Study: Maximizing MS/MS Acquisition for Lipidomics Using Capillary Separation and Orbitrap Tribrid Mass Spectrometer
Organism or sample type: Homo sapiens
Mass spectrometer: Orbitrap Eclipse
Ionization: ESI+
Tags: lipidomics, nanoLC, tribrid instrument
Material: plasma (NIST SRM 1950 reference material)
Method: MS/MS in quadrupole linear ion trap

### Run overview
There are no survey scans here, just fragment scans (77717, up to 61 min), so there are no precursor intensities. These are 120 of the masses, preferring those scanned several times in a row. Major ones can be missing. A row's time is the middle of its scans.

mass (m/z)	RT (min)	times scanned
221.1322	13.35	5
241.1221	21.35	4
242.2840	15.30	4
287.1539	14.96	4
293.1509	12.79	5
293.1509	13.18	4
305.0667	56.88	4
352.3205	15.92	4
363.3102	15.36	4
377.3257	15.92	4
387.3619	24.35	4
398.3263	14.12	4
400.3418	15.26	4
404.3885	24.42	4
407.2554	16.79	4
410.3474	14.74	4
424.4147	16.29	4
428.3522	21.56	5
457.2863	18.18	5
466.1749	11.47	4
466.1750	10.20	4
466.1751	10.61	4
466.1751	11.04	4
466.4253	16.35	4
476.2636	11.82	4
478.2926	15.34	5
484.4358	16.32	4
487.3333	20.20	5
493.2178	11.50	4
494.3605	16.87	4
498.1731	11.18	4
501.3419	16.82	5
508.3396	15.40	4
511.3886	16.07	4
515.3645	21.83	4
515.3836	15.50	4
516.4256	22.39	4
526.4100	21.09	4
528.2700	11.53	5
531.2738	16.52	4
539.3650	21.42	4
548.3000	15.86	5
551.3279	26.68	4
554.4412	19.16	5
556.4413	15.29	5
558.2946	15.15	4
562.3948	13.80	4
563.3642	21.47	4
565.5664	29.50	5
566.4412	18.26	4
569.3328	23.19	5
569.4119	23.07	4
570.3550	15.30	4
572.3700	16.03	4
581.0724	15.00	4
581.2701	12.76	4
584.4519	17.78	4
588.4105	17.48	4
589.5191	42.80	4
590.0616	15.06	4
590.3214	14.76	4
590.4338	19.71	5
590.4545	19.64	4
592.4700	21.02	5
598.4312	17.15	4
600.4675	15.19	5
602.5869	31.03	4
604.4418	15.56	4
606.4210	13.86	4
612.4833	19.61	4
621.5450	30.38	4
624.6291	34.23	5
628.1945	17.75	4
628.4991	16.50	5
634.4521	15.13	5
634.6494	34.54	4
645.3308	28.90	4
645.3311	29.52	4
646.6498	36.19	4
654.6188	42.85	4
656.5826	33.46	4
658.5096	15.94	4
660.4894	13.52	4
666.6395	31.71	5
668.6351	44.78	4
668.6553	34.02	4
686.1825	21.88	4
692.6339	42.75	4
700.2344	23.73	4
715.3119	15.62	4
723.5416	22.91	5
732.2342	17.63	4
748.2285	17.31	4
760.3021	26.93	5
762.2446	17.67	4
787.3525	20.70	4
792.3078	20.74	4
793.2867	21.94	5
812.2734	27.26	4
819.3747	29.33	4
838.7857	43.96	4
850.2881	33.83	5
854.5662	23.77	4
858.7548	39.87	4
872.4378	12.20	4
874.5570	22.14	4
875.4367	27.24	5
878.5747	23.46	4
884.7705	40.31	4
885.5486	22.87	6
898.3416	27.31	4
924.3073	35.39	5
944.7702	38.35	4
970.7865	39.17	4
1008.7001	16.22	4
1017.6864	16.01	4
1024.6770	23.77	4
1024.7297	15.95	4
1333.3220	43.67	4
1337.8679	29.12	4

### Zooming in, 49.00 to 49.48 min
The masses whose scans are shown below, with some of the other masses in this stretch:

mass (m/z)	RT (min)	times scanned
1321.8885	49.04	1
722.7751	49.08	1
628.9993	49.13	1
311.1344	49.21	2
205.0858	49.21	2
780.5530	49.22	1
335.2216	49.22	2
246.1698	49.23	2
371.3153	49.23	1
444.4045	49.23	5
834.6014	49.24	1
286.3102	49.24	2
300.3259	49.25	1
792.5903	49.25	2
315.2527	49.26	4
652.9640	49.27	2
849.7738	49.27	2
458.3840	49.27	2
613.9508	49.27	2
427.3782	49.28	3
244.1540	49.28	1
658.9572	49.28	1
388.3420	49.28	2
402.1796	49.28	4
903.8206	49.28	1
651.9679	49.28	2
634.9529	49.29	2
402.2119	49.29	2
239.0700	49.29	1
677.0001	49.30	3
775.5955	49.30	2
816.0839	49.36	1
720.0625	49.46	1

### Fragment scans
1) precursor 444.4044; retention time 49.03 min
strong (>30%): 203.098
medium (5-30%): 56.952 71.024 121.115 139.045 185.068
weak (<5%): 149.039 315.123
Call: Ion formula C26H54NO4+; adduct and structure open. A better scan would help confirm this. Much of the strong signal is not assigned to this ion.

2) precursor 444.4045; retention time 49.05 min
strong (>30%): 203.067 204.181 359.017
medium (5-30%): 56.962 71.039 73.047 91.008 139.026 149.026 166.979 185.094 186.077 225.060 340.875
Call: Ion formula C26H54NO4+; adduct and structure open. A better scan would help confirm this. Much of the strong signal is not assigned to this ion.

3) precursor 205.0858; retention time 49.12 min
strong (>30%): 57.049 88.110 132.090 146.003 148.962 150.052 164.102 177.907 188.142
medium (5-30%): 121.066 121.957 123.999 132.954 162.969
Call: Ion formula probably C12H13O3+. Much of the strong signal is not assigned to this ion.

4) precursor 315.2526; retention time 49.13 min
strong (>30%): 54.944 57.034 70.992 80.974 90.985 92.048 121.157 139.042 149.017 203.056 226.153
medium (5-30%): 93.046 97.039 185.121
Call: No annotation.

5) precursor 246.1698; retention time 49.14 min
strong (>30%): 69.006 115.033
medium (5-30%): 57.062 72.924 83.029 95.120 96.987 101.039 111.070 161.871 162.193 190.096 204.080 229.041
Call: Ion formula probably C12H24NO4+. A better scan would help confirm this. Much of the strong signal is not assigned to this ion.

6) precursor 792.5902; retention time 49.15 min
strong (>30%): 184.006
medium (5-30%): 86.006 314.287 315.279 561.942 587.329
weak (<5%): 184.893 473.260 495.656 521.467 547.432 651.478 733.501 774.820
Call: A weak lead: PC 38:4, C46H84NO8P, [M+H-H2O]+. A better scan would help confirm this.

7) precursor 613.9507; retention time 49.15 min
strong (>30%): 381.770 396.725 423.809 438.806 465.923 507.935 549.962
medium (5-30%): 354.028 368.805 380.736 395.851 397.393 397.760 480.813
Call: Reads as inorganic or metal-containing ion.

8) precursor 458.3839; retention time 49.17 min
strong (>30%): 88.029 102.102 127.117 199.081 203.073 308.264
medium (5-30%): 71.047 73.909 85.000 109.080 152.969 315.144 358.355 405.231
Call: Unassigned.

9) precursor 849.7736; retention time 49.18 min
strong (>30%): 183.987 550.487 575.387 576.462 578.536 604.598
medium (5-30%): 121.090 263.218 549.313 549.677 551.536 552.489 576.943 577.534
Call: Ion formula probably C53H102NO6+. The selected precursor is its M+1 isotope peak.

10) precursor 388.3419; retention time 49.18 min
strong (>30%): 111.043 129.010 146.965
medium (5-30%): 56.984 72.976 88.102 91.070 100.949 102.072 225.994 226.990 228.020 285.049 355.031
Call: Ion formula probably C22H46NO4+. Much of the strong signal is not assigned to this ion.

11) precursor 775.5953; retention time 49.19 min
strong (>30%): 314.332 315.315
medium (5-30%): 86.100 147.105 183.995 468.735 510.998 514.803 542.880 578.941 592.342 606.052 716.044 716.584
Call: Ion formula probably C42H84N2O8P+.

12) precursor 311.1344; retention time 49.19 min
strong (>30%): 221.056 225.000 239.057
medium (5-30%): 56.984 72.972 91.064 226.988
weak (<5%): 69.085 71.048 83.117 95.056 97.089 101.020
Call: Reads as siloxane background ion. A better scan would help confirm this.

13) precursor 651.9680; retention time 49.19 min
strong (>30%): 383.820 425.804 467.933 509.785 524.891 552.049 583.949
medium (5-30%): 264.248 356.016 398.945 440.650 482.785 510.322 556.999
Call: Reads as inorganic or metal-containing ion.

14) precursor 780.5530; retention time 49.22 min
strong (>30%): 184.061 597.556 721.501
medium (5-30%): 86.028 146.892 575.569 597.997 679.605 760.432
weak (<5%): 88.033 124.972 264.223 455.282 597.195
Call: Ion formula probably C44H79NO8P+.

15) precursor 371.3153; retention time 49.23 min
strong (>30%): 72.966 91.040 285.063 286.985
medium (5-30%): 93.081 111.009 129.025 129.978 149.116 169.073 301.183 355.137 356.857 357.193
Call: No confident match or formula.

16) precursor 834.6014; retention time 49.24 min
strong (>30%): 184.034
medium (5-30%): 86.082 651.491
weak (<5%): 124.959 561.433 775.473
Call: Ion formula probably C48H85NO8P+. A better scan would help confirm this.

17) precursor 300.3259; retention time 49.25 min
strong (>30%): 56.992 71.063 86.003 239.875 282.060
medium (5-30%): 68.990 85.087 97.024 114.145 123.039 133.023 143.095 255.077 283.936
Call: Ion formula probably C19H42NO+. Much of the strong signal is not assigned to this ion.

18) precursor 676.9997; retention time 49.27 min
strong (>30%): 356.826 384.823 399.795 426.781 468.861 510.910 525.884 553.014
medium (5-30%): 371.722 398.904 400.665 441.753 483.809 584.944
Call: Reads as inorganic or metal-containing ion.

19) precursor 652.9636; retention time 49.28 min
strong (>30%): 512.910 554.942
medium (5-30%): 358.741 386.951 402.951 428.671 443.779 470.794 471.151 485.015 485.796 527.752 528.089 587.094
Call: Reads as inorganic or metal-containing ion.

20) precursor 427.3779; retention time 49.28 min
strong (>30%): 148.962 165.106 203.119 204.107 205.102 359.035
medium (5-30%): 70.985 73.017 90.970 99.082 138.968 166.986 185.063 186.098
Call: Ion formula C26H51O4+; adduct and structure open. A better scan would help confirm this. Much of the strong signal is not assigned to this ion.

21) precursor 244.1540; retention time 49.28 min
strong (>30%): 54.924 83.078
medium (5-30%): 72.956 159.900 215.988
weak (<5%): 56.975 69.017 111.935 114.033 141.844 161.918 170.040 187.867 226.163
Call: Ion formula C12H22NO4+; adduct and structure open. A better scan would help confirm this. Much of the strong signal is not assigned to this ion.

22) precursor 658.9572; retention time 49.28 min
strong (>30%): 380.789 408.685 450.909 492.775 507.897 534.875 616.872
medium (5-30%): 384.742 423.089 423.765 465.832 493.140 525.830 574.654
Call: Reads as inorganic or metal-containing ion.

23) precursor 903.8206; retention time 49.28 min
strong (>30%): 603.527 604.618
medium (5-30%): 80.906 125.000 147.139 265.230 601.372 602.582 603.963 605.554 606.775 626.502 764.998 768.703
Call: Ion formula probably C57H108NO6+. The selected precursor is its M+1 isotope peak.

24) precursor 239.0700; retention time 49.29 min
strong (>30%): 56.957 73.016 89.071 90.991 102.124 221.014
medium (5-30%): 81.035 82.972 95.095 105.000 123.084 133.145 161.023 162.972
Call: Mass differences fit C6H6 to 161.023.

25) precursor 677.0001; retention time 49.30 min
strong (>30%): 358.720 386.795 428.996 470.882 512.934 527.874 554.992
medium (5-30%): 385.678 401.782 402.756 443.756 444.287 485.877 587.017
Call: Reads as inorganic or metal-containing ion.

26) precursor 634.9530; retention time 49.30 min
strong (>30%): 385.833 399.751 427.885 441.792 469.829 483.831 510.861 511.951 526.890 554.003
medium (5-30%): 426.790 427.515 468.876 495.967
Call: Reads as inorganic or metal-containing ion.

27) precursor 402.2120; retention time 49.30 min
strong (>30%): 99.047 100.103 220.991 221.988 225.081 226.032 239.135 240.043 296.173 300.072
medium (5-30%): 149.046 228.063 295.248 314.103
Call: Ion formula probably C19H32NO8+. Much of the strong signal is not assigned to this ion.

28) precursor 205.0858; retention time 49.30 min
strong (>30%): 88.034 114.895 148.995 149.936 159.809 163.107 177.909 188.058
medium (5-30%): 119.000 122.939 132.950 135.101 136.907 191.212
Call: Mass differences fit NH3 to 188.058.

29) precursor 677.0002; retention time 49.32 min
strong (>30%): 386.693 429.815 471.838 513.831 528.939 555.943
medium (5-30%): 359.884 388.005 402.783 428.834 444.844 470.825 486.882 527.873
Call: Reads as inorganic or metal-containing ion.

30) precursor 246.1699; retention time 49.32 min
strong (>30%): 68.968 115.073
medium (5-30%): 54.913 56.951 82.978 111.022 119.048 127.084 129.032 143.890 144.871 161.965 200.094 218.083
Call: Ion formula probably C12H24NO4+. Much of the strong signal is not assigned to this ion.

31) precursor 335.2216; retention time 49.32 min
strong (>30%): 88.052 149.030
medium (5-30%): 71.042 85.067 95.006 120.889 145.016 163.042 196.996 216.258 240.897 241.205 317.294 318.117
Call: Ion formula probably C20H31O4+.

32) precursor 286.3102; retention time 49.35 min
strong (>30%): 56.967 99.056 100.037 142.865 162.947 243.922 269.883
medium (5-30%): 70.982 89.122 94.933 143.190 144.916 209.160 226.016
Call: Not annotated.

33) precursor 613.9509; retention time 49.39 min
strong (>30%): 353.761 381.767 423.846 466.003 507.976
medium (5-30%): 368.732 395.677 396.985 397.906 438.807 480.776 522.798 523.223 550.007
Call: Reads as inorganic or metal-containing ion.

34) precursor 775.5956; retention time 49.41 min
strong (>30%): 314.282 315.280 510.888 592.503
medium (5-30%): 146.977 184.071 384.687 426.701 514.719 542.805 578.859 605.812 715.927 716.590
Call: Lipid PC 34:2 (C42H80NO8P, [M+NH4]+); chains and positions are not fixed.

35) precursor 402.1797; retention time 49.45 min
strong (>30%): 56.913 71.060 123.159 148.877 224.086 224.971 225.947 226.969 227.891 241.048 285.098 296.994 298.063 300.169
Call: Unassigned.

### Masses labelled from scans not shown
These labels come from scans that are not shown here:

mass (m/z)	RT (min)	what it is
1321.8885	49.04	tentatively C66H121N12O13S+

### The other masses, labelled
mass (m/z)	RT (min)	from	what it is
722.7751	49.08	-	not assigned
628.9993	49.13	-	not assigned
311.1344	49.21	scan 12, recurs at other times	probably a siloxane background ion (perhaps background, or a peak's tail)
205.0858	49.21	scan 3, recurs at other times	tentatively C12H13O3+ (the spectrum may be mixed) (perhaps background, or a peak's tail)
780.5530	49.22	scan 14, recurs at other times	tentatively C44H79NO8P+ (perhaps background, or a peak's tail)
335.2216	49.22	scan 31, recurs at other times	tentatively C20H31O4+ (perhaps background, or a peak's tail)
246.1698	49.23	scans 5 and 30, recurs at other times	tentatively C12H24NO4+ (the spectrum may be mixed) (perhaps background, or a peak's tail)
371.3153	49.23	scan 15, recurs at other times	not assigned (perhaps background, or a peak's tail)
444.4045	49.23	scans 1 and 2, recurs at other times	probably C26H54NO4+ (the spectrum may be mixed) (perhaps background, or a peak's tail)
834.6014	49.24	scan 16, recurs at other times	tentatively C48H85NO8P+ (perhaps background, or a peak's tail)
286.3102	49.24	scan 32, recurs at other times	not assigned (perhaps background, or a peak's tail)
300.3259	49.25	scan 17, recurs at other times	tentatively C19H42NO+ (the spectrum may be mixed) (perhaps background, or a peak's tail)
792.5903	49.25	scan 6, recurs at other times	tentatively PC 38:4, C46H84NO8P [M+H-H2O]+ (perhaps background, or a peak's tail)
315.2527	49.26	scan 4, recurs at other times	not assigned (perhaps background, or a peak's tail)
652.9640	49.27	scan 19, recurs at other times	probably an inorganic or metal-containing ion (perhaps background, or a peak's tail)
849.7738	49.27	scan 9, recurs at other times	perhaps an isotope peak of C53H102NO6+ (perhaps background, or a peak's tail)
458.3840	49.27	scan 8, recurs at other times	not assigned (perhaps background, or a peak's tail)
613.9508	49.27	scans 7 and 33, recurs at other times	probably an inorganic or metal-containing ion (perhaps background, or a peak's tail)
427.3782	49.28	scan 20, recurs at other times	probably C26H51O4+ (the spectrum may be mixed) (perhaps background, or a peak's tail)
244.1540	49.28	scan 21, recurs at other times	probably C12H22NO4+ (the spectrum may be mixed) (perhaps background, or a peak's tail)
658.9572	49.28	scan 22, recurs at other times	probably an inorganic or metal-containing ion (perhaps background, or a peak's tail)
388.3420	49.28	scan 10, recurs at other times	tentatively C22H46NO4+ (the spectrum may be mixed) (perhaps background, or a peak's tail)
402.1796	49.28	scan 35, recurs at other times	not assigned (perhaps background, or a peak's tail)
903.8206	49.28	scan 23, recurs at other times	perhaps an isotope peak of C57H108NO6+ (perhaps background, or a peak's tail)
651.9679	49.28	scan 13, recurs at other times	probably an inorganic or metal-containing ion (perhaps background, or a peak's tail)
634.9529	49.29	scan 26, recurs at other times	probably an inorganic or metal-containing ion (perhaps background, or a peak's tail)
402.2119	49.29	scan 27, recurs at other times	tentatively C19H32NO8+ (the spectrum may be mixed) (perhaps background, or a peak's tail)
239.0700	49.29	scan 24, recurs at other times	not assigned (perhaps background, or a peak's tail)
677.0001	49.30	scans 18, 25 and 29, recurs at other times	probably an inorganic or metal-containing ion (perhaps background, or a peak's tail)
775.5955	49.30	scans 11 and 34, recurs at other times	likely PC 34:2, C42H80NO8P [M+NH4]+ (perhaps background, or a peak's tail)
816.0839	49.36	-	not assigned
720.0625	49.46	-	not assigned